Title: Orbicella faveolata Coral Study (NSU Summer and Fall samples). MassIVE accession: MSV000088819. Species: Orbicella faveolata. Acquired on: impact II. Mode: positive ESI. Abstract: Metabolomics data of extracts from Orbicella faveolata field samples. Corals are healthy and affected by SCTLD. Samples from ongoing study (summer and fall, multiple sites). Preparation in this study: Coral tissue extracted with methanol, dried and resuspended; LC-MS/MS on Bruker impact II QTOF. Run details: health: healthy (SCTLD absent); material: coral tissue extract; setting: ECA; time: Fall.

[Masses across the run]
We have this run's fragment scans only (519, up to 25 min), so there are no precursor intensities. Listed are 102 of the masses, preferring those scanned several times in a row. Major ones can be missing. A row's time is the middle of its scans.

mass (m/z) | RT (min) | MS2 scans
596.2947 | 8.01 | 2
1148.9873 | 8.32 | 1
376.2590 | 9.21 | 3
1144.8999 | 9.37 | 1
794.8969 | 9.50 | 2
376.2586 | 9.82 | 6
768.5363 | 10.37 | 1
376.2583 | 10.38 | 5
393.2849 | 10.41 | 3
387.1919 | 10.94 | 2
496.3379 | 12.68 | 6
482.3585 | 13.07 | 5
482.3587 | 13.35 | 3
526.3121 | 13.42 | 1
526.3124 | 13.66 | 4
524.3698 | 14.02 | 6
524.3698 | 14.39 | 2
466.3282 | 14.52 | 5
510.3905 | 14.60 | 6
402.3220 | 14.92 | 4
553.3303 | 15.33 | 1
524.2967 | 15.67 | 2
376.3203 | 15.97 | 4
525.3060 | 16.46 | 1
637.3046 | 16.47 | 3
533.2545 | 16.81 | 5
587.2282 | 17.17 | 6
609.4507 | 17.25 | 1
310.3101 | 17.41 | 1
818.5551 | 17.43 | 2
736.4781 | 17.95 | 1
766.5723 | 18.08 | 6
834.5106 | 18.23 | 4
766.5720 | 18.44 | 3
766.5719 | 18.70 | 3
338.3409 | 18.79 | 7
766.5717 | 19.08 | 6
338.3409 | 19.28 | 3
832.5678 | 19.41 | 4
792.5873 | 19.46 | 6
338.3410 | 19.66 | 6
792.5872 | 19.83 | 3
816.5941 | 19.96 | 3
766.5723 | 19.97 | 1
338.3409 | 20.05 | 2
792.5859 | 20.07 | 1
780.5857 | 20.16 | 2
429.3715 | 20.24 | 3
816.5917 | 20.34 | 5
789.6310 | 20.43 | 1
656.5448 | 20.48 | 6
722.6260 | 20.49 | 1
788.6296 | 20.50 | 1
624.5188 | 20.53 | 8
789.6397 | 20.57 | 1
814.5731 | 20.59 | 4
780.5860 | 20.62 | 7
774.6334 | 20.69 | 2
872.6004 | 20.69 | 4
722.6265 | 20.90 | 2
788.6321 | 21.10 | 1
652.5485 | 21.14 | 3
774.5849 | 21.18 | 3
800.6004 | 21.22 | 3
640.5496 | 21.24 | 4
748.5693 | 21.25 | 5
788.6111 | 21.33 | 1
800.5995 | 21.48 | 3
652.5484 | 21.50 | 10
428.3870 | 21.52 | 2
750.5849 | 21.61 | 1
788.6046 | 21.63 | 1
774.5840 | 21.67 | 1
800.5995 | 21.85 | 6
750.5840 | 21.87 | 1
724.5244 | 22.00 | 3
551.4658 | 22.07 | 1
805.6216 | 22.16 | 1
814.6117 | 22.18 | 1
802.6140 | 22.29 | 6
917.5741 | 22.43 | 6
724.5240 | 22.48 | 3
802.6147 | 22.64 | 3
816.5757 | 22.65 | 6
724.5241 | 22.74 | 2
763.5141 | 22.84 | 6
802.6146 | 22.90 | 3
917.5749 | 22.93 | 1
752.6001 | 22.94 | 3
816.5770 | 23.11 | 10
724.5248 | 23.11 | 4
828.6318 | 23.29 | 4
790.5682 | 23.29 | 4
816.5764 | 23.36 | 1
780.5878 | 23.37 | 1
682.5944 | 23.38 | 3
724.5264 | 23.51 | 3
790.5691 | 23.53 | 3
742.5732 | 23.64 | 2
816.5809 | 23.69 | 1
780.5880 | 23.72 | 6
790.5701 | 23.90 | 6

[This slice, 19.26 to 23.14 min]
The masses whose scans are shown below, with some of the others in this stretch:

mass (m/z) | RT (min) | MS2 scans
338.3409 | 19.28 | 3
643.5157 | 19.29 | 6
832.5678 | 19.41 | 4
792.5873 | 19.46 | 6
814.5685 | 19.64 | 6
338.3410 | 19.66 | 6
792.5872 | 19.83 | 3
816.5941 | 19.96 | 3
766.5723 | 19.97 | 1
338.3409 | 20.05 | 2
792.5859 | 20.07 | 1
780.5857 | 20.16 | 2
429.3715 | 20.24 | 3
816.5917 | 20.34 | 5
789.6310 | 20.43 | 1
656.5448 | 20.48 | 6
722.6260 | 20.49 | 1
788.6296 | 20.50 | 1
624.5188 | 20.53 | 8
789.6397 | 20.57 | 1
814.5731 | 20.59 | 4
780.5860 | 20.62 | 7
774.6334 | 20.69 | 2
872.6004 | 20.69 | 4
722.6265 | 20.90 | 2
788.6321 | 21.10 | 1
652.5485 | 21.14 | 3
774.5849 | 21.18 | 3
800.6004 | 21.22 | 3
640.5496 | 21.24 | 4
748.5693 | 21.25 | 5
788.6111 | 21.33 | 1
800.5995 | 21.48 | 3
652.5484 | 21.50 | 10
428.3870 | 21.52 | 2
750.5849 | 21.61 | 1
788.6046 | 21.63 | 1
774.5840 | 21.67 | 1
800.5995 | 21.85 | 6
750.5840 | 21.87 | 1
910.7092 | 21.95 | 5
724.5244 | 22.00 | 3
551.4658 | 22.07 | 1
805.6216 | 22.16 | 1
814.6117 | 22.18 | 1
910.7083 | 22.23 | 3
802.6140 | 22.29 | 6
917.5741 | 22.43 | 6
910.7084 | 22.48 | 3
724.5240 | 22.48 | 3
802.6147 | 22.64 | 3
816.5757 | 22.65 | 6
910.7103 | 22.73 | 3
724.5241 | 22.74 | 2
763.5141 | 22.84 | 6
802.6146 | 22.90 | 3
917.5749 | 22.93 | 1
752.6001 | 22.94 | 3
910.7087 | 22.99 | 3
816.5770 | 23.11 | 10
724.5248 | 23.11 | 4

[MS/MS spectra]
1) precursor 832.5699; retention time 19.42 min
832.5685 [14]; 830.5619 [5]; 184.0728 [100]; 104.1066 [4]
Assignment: Likely formula C44H82NO11P ([M+H]+, ion C44H83NO11P+).
Annotated peaks: 104.1066 = C5H14NO+

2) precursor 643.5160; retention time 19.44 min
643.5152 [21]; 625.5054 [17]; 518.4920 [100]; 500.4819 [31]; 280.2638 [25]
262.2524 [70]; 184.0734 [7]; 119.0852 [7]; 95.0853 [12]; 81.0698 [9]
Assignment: Likely formula C36H71N2O5P ([M+H]+, ion C36H72N2O5P+).
Structure candidates for C36H71N2O5P [M+H]+, most likely first: CCCCCCCCCC=CCCC=CC(O)C(COP(=O)(O)CCN)NC(=O)CCCCCCCCCCCCCCC: 0.57; not listed: 0.43
Annotated peaks: 643.5152 = C36H72N2O5P+ (precursor); 625.5054 = C36H70N2O4P+; 518.4920 = C34H64NO2+; 500.4819 = C34H62NO+; 280.2638 = C18H34NO+; 262.2524 = C18H32N+; 119.0852 = C9H11+; 95.0853 = C7H11+; 81.0698 = C6H9+

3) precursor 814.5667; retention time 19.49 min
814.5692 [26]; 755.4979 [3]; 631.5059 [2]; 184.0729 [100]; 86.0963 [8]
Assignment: Tentative composition C46H82NNaO7P+. This scan alone may not settle the call.
Annotated peaks: 814.5692 = C46H82NNaO7P+ (precursor); 86.0963 = C5H12N+

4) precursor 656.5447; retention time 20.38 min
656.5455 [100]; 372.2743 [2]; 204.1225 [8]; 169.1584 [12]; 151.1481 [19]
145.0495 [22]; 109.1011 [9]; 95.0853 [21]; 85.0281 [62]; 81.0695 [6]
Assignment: Fragments with one fitting formula: 151.1481 C11H19+, 109.1011 C8H13+, 95.0853 C7H11+, 85.0281 C4H5O2+, 81.0695 C6H9+.

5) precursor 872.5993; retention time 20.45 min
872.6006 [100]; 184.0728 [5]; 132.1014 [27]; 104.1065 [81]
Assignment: Tentative composition C54H82NO8+.
Annotated peaks: 872.6006 = C54H82NO8+ (precursor); 132.1014 = C6H14NO2+; 104.1065 = C5H14NO+

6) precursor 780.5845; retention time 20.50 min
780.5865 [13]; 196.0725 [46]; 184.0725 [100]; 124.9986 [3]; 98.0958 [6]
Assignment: Tentative composition C45H83NO7P+.
Annotated peaks: 780.5865 = C45H83NO7P+ (precursor); 196.0725 = C6H15NO4P+; 98.0958 = C6H12N+

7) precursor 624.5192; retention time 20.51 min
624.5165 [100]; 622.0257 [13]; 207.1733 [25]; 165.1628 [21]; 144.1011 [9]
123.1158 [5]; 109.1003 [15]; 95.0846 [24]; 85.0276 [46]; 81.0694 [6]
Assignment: Candidate ion formulas, none certain: C37H70NO6+ 0.71. Assuming C37H70NO6+: peaks explained: 207.1733 C14H23O+, 165.1628 C12H21+, 123.1158 C9H15+, 109.1003 C8H13+, 95.0846 C7H11+, 85.0276 C4H5O2+, 81.0694 C6H9+.

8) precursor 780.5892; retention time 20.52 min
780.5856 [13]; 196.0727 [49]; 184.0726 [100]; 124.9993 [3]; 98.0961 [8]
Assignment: Tentative composition C45H83NO7P+.
Annotated peaks: 780.5856 = C45H83NO7P+ (precursor); 196.0727 = C6H15NO4P+; 98.0961 = C6H12N+

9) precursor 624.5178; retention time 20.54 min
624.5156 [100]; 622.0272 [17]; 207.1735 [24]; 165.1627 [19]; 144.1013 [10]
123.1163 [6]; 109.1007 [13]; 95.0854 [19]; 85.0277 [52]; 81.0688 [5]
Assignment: Candidate ion formulas, none certain: C37H70NO6+ 0.58. Assuming C37H70NO6+: fragments: 207.1735 C14H23O+, 165.1627 C12H21+, 123.1163 C9H15+, 109.1007 C8H13+, 95.0854 C7H11+, 85.0277 C4H5O2+.

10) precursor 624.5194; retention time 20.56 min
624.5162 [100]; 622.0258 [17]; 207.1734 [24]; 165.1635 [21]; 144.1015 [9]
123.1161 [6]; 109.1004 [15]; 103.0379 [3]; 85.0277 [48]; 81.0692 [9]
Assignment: Candidate ion formulas, none certain: C37H70NO6+ 0.74. Assuming C37H70NO6+: fragment formulas: 207.1734 C14H23O+, 165.1635 C12H21+, 123.1161 C9H15+, 109.1004 C8H13+, 85.0277 C4H5O2+, 81.0692 C6H9+.

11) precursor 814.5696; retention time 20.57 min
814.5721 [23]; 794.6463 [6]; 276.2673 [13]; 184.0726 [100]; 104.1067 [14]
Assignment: Tentative composition C46H82NNaO7P+. This scan alone may not settle the call.
Annotated peaks: 814.5721 = C46H82NNaO7P+ (precursor); 104.1067 = C5H14NO+

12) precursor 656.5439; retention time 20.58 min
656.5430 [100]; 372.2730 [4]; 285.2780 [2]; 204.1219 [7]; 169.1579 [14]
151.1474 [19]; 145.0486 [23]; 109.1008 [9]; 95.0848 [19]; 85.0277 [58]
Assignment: Fragments with one fitting formula: 151.1474 C11H19+, 109.1008 C8H13+, 95.0848 C7H11+, 85.0277 C4H5O2+.

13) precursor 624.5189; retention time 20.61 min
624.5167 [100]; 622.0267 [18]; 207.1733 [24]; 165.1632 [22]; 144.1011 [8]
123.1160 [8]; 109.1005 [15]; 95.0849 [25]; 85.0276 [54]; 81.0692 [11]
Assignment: Candidate ion formulas, none certain: C37H70NO6+ 0.71. Assuming C37H70NO6+: fragments: 207.1733 C14H23O+, 165.1632 C12H21+, 123.1160 C9H15+, 109.1005 C8H13+, 95.0849 C7H11+, 85.0276 C4H5O2+, 81.0692 C6H9+.

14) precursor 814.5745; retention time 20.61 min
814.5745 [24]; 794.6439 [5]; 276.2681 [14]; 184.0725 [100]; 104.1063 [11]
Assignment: Tentative composition C46H82NNaO7P+. This scan alone may not settle the call.
Annotated peaks: 814.5745 = C46H82NNaO7P+ (precursor); 276.2681 = C19H34N+; 104.1063 = C5H14NO+

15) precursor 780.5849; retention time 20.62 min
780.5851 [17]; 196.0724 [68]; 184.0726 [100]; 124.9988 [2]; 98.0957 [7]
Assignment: Tentative composition C45H83NO7P+.
Annotated peaks: 780.5851 = C45H83NO7P+ (precursor); 196.0724 = C6H15NO4P+; 98.0957 = C6H12N+

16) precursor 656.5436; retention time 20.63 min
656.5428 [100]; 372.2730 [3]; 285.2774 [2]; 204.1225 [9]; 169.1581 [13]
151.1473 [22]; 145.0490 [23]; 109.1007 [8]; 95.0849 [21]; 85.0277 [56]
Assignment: Fragments with one fitting formula: 151.1473 C11H19+, 109.1007 C8H13+, 95.0849 C7H11+, 85.0277 C4H5O2+.

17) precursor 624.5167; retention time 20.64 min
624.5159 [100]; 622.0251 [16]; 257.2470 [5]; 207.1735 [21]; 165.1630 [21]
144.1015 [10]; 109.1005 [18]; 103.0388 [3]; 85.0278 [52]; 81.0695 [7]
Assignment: Fragments with one fitting formula: 165.1630 C12H21+, 109.1005 C8H13+, 103.0388 C4H7O3+, 85.0278 C4H5O2+, 81.0695 C6H9+. Candidate ion formulas, none certain: C37H70NO6+ 0.42.

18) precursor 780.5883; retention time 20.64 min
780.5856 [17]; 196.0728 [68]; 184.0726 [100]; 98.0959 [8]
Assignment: Tentative composition C45H83NO7P+.
Annotated peaks: 780.5856 = C45H83NO7P+ (precursor); 196.0728 = C6H15NO4P+; 98.0959 = C6H12N+

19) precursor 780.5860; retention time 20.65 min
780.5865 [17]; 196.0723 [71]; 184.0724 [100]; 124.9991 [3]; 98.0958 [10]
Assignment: Tentative composition C45H83NO7P+.
Annotated peaks: 780.5865 = C45H83NO7P+ (precursor); 196.0723 = C6H15NO4P+; 98.0958 = C6H12N+

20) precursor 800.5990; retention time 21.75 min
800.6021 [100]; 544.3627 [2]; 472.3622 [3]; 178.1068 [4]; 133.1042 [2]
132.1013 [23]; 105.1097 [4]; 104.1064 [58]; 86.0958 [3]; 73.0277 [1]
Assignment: Tentative composition C48H82NO8+.
Annotated peaks: 800.6021 = C48H82NO8+ (precursor); 472.3622 = C26H50NO6+; 178.1068 = C7H16NO4+; 132.1013 = C6H14NO2+; 104.1064 = C5H14NO+; 86.0958 = C5H12N+

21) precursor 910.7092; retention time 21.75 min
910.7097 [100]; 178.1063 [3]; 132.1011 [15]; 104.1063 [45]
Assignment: Tentative composition C56H96NO8+.
Annotated peaks: 910.7097 = C56H96NO8+ (precursor); 178.1063 = C7H16NO4+; 132.1011 = C6H14NO2+; 104.1063 = C5H14NO+

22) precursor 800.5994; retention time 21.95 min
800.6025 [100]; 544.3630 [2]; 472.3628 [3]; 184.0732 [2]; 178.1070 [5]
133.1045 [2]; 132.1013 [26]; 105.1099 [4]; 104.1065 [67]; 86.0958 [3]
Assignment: Tentative composition C48H82NO8+.
Annotated peaks: 800.6025 = C48H82NO8+ (precursor); 472.3628 = C26H50NO6+; 178.1070 = C7H16NO4+; 132.1013 = C6H14NO2+; 104.1065 = C5H14NO+; 86.0958 = C5H12N+

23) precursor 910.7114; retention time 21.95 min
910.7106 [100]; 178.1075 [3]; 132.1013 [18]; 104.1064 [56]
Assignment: Tentative composition C56H96NO8+.
Annotated peaks: 910.7106 = C56H96NO8+ (precursor); 178.1075 = C7H16NO4+; 132.1013 = C6H14NO2+; 104.1064 = C5H14NO+

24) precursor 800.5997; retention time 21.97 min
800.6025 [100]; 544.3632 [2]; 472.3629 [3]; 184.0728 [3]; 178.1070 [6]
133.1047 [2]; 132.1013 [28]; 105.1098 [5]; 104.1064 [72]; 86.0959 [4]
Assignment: Tentative composition C48H82NO8+.
Annotated peaks: 800.6025 = C48H82NO8+ (precursor); 472.3629 = C26H50NO6+; 178.1070 = C7H16NO4+; 132.1013 = C6H14NO2+; 104.1064 = C5H14NO+; 86.0959 = C5H12N+

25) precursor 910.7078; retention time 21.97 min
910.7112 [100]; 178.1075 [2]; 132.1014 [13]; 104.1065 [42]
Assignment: Tentative composition C56H96NO8+.
Annotated peaks: 910.7112 = C56H96NO8+ (precursor); 178.1075 = C7H16NO4+; 132.1014 = C6H14NO2+; 104.1065 = C5H14NO+

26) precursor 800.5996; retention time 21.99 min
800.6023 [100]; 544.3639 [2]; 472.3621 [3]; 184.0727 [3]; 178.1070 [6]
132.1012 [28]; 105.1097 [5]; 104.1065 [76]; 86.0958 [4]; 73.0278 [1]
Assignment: Tentative composition C48H82NO8+.
Annotated peaks: 800.6023 = C48H82NO8+ (precursor); 178.1070 = C7H16NO4+; 132.1012 = C6H14NO2+; 104.1065 = C5H14NO+; 86.0958 = C5H12N+

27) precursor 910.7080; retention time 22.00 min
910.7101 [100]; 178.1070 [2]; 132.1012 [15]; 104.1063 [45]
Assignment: Tentative composition C56H96NO8+.
Annotated peaks: 910.7101 = C56H96NO8+ (precursor); 178.1070 = C7H16NO4+; 132.1012 = C6H14NO2+; 104.1063 = C5H14NO+

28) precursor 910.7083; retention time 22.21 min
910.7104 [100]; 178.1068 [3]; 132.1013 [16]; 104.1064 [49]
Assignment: Tentative composition C56H96NO8+.
Annotated peaks: 910.7104 = C56H96NO8+ (precursor); 178.1068 = C7H16NO4+; 132.1013 = C6H14NO2+; 104.1064 = C5H14NO+

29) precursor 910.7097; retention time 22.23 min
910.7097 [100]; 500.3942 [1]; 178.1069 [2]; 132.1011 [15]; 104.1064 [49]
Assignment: Tentative composition C56H96NO8+.
Annotated peaks: 910.7097 = C56H96NO8+ (precursor); 178.1069 = C7H16NO4+; 132.1011 = C6H14NO2+; 104.1064 = C5H14NO+

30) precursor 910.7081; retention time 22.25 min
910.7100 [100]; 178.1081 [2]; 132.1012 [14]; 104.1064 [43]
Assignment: Tentative composition C56H96NO8+.
Annotated peaks: 910.7100 = C56H96NO8+ (precursor); 178.1081 = C7H16NO4+; 132.1012 = C6H14NO2+; 104.1064 = C5H14NO+

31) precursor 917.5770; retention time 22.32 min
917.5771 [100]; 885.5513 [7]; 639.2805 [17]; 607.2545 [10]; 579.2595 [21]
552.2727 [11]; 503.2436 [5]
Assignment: Likely formula C56H76N4O7 ([M+H]+, ion C56H77N4O7+). This scan alone may not settle the call.
Structure candidates for C56H76N4O7 [M+H]+, most likely first: C=Cc1c(C)c2cc3nc(c4c5nc(cc6[nH]c(cc1[nH]2)c(C)c6CC)C(C)=C5C(=O)OC4(OC)C(=O)OC)C(CCC(=O)OCC=C(C)CCCC(C)CCCC(C)CCCC(C)C)C3C: 0.29; C=Cc1c2[nH]c(c1C)C=C1N=C(C(=C(O)C(=O)OC)C3=NC(=CC4=NC(=C2)C(C)=C4CC)C(C)=C3C(=O)OC)C(CCC(=O)OCC=C(C)CCCC(C)CCCC(C)CCCC(C)C)C1C: 0.20; not listed: 0.51
Annotated peaks: 917.5771 = C56H77N4O7+ (precursor); 885.5513 = C55H73N4O6+; 639.2805 = C36H39N4O7+; 607.2545 = C35H35N4O6+; 579.2595 = C34H35N4O5+

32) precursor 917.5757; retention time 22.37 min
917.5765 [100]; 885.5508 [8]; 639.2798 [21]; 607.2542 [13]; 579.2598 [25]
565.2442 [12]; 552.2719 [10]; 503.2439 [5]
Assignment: Tentatively C=Cc1c(C)c2cc3nc(c4c5nc(cc6[nH]c(cc1[nH]2)c(C)c6CC)C(C)=C5C(=O)OC4(OC)C(=O)OC)C(CCC(=O)OCC=C(C)CCCC(C)CCCC(C)CCCC(C)C)C3C or a related isomer (C56H76N4O7, [M+H]+). This scan alone may not settle the call.
Annotated peaks: 917.5765 = C56H77N4O7+ (precursor); 885.5508 = C55H73N4O6+; 639.2798 = C36H39N4O7+; 607.2542 = C35H35N4O6+; 579.2598 = C34H35N4O5+; 565.2442 = C33H33N4O5+

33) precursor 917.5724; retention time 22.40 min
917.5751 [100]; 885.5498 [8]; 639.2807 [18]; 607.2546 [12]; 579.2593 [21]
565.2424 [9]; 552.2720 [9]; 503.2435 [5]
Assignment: Tentative composition C56H77N4O7+. This scan alone may not settle the call.
Structure candidates for C56H76N4O7 [M+H]+, most likely first: C=Cc1c(C)c2cc3nc(c4c5nc(cc6[nH]c(cc1[nH]2)c(C)c6CC)C(C)=C5C(=O)OC4(OC)C(=O)OC)C(CCC(=O)OCC=C(C)CCCC(C)CCCC(C)CCCC(C)C)C3C: 0.26; C=Cc1c2[nH]c(c1C)C=C1N=C(C(=C(O)C(=O)OC)C3=NC(=CC4=NC(=C2)C(C)=C4CC)C(C)=C3C(=O)OC)C(CCC(=O)OCC=C(C)CCCC(C)CCCC(C)CCCC(C)C)C1C: 0.17; not listed: 0.57
Annotated peaks: 917.5751 = C56H77N4O7+ (precursor); 885.5498 = C55H73N4O6+; 639.2807 = C36H39N4O7+; 607.2546 = C35H35N4O6+; 579.2593 = C34H35N4O5+; 565.2424 = C33H33N4O5+

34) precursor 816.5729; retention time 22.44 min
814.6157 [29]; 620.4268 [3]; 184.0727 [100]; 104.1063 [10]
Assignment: Likely the lipid PC 36:3;O2 (C44H82NO10P, [M+H]+).
Annotated peaks: 104.1063 = C5H14NO+

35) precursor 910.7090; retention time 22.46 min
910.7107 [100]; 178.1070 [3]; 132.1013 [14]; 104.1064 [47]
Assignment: Tentative composition C56H96NO8+.
Annotated peaks: 910.7107 = C56H96NO8+ (precursor); 178.1070 = C7H16NO4+; 132.1013 = C6H14NO2+; 104.1064 = C5H14NO+

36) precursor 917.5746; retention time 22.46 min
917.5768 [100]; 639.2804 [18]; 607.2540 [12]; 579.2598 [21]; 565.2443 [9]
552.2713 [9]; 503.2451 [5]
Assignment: Tentative composition C56H77N4O7+.
Structure candidates for C56H76N4O7 [M+H]+, most likely first: C=Cc1c(C)c2cc3nc(c4c5nc(cc6[nH]c(cc1[nH]2)c(C)c6CC)C(C)=C5C(=O)OC4(OC)C(=O)OC)C(CCC(=O)OCC=C(C)CCCC(C)CCCC(C)CCCC(C)C)C3C: 0.50; not listed: 0.50
Annotated peaks: 917.5768 = C56H77N4O7+ (precursor); 639.2804 = C36H39N4O7+; 607.2540 = C35H35N4O6+; 579.2598 = C34H35N4O5+; 565.2443 = C33H33N4O5+

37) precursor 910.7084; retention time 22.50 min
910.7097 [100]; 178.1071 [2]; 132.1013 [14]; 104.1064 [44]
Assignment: Tentative composition C56H96NO8+.
Annotated peaks: 910.7097 = C56H96NO8+ (precursor); 178.1071 = C7H16NO4+; 132.1013 = C6H14NO2+; 104.1064 = C5H14NO+

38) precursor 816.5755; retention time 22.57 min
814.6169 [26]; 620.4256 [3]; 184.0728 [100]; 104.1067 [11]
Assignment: Likely the lipid PC 36:3;O2 (C44H82NO10P, [M+H]+).
Annotated peaks: 104.1067 = C5H14NO+

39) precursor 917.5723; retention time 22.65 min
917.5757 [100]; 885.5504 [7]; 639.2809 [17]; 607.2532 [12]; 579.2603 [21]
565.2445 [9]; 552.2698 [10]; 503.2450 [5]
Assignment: Tentatively C=Cc1c(C)c2cc3nc(c4c5nc(cc6[nH]c(cc1[nH]2)c(C)c6CC)C(C)=C5C(=O)OC4(OC)C(=O)OC)C(CCC(=O)OCC=C(C)CCCC(C)CCCC(C)CCCC(C)C)C3C or a related isomer (C56H76N4O7, [M+H]+). This scan alone may not settle the call.
Annotated peaks: 917.5757 = C56H77N4O7+ (precursor); 885.5504 = C55H73N4O6+; 639.2809 = C36H39N4O7+; 607.2532 = C35H35N4O6+; 579.2603 = C34H35N4O5+; 565.2445 = C33H33N4O5+; 552.2698 = C30H38N3O7+

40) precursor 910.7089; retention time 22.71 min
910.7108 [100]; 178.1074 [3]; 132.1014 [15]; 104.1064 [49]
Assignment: Tentative composition C56H96NO8+.
Annotated peaks: 910.7108 = C56H96NO8+ (precursor); 178.1074 = C7H16NO4+; 132.1014 = C6H14NO2+; 104.1064 = C5H14NO+

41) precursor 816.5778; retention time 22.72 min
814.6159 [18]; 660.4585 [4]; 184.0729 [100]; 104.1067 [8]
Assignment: Likely the lipid PC 36:3;O2 (C44H82NO10P, [M+H]+). This scan alone may not settle the call.
Annotated peaks: 104.1067 = C5H14NO+

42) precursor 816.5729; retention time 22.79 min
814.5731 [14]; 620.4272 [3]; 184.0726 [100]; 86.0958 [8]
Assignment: Likely formula C44H82NO10P ([M+H]+, ion C44H83NO10P+). Class: Glycerophospholipids.
Annotated peaks: 86.0958 = C5H12N+

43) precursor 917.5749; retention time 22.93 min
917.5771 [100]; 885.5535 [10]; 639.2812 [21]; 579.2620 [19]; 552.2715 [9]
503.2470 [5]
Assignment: Tentative composition C56H77N4O7+. This scan alone may not settle the call.
Structure candidates for C56H76N4O7 [M+H]+, most likely first: C=Cc1c(C)c2cc3nc(c4c5nc(cc6[nH]c(cc1[nH]2)c(C)c6CC)C(C)=C5C(=O)OC4(OC)C(=O)OC)C(CCC(=O)OCC=C(C)CCCC(C)CCCC(C)CCCC(C)C)C3C: 0.26; C=Cc1c2[nH]c(c1C)C=C1N=C(C(=C(O)C(=O)OC)C3=NC(=CC4=NC(=C2)C(C)=C4CC)C(C)=C3C(=O)OC)C(CCC(=O)OCC=C(C)CCCC(C)CCCC(C)CCCC(C)C)C1C: 0.17; not listed: 0.57
Annotated peaks: 917.5771 = C56H77N4O7+ (precursor); 885.5535 = C55H73N4O6+; 639.2812 = C36H39N4O7+; 579.2620 = C34H35N4O5+

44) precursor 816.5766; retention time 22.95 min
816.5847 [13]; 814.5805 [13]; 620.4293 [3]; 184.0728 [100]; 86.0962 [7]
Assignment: Likely formula C44H82NO10P ([M+H]+, ion C44H83NO10P+).
Annotated peaks: 86.0962 = C5H12N+

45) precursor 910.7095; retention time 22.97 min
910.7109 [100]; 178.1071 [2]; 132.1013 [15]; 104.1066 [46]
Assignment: Tentative composition C56H96NO8+.
Annotated peaks: 910.7109 = C56H96NO8+ (precursor); 178.1071 = C7H16NO4+; 132.1013 = C6H14NO2+; 104.1066 = C5H14NO+

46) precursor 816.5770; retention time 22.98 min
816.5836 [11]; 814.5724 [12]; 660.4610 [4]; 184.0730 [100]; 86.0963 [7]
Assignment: Tentative composition C44H83NO10P+.
Annotated peaks: 816.5836 = C44H83NO10P+ (precursor); 86.0963 = C5H12N+

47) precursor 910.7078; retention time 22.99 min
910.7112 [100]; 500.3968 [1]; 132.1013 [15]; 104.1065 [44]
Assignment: Tentative composition C56H96NO8+.
Annotated peaks: 910.7112 = C56H96NO8+ (precursor); 132.1013 = C6H14NO2+; 104.1065 = C5H14NO+

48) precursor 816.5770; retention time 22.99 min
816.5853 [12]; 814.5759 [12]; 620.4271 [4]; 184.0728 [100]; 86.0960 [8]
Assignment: Likely formula C44H82NO10P ([M+H]+, ion C44H83NO10P+).
Annotated peaks: 86.0960 = C5H12N+

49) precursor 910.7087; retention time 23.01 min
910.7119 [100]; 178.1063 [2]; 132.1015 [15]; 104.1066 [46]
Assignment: Tentative composition C56H96NO8+.
Annotated peaks: 910.7119 = C56H96NO8+ (precursor); 178.1063 = C7H16NO4+; 132.1015 = C6H14NO2+; 104.1066 = C5H14NO+

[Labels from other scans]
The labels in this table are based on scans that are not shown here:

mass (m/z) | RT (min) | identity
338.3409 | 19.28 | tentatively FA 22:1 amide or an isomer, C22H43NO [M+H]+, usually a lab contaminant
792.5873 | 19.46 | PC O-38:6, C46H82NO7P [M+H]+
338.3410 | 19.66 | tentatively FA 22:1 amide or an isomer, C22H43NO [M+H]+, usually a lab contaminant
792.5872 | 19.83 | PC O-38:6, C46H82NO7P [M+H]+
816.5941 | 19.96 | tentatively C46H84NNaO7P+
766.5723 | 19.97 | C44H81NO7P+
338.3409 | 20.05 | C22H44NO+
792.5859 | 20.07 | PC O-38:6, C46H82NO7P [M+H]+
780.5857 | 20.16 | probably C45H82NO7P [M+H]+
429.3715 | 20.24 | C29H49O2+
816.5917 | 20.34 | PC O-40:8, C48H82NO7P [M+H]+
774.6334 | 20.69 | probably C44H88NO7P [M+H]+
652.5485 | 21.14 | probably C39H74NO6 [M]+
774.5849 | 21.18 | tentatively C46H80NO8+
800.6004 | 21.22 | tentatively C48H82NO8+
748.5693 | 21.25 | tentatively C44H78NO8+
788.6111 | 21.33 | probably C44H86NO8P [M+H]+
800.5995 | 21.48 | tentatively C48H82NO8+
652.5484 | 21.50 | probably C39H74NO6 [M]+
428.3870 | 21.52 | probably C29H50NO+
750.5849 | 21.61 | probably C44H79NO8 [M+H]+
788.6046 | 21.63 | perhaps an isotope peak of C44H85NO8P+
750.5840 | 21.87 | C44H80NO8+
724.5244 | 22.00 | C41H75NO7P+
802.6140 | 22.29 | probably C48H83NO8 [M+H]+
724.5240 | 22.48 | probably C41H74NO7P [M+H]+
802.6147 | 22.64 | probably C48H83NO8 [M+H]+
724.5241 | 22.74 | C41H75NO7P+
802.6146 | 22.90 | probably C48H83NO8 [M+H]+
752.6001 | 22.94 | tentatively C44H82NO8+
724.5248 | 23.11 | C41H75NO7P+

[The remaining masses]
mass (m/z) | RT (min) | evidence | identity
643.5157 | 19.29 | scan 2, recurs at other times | probably C36H71N2O5P [M+H]+ (perhaps background, or a peak's tail)
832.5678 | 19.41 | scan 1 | probably C44H82NO11P [M+H]+
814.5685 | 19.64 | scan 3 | tentatively C46H82NNaO7P+
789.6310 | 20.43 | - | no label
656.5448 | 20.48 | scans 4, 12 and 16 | no label
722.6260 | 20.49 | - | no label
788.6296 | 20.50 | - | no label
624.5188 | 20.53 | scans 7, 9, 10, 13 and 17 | no label
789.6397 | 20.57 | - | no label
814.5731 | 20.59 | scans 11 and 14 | tentatively C46H82NNaO7P+
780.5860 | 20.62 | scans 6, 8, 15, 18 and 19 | tentatively C45H83NO7P+
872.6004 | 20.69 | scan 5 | tentatively C54H82NO8+
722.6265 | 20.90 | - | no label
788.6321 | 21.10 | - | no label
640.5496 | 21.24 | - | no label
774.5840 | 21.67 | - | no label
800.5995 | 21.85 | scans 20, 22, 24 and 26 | tentatively C48H82NO8+
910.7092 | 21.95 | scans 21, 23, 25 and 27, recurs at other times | tentatively C56H96NO8+ (perhaps background, or a peak's tail)
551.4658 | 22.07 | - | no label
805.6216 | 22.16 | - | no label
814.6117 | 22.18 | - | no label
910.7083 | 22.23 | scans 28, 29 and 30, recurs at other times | tentatively C56H96NO8+ (perhaps background, or a peak's tail)
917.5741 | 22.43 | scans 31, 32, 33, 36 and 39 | tentatively C=Cc1c(C)c2cc3nc(c4c5nc(cc6[nH]c(cc1[nH]2)c(C)c6CC)C(C)=C5C(=O)OC4(OC)C(=O)OC)C(CCC(=O)OCC=C(C)CCCC(C)CCCC(C)CCCC(C)C)C3C or an isomer, C56H76N4O7 [M+H]+
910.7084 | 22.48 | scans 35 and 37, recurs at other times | tentatively C56H96NO8+ (perhaps background, or a peak's tail)
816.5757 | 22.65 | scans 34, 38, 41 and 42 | likely PC 36:3;O2, C44H82NO10P [M+H]+
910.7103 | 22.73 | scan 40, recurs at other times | tentatively C56H96NO8+ (perhaps background, or a peak's tail)
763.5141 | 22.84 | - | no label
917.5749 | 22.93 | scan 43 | tentatively C56H77N4O7+
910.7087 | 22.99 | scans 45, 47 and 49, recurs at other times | tentatively C56H96NO8+ (perhaps background, or a peak's tail)
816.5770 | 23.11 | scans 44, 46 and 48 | probably C44H82NO10P [M+H]+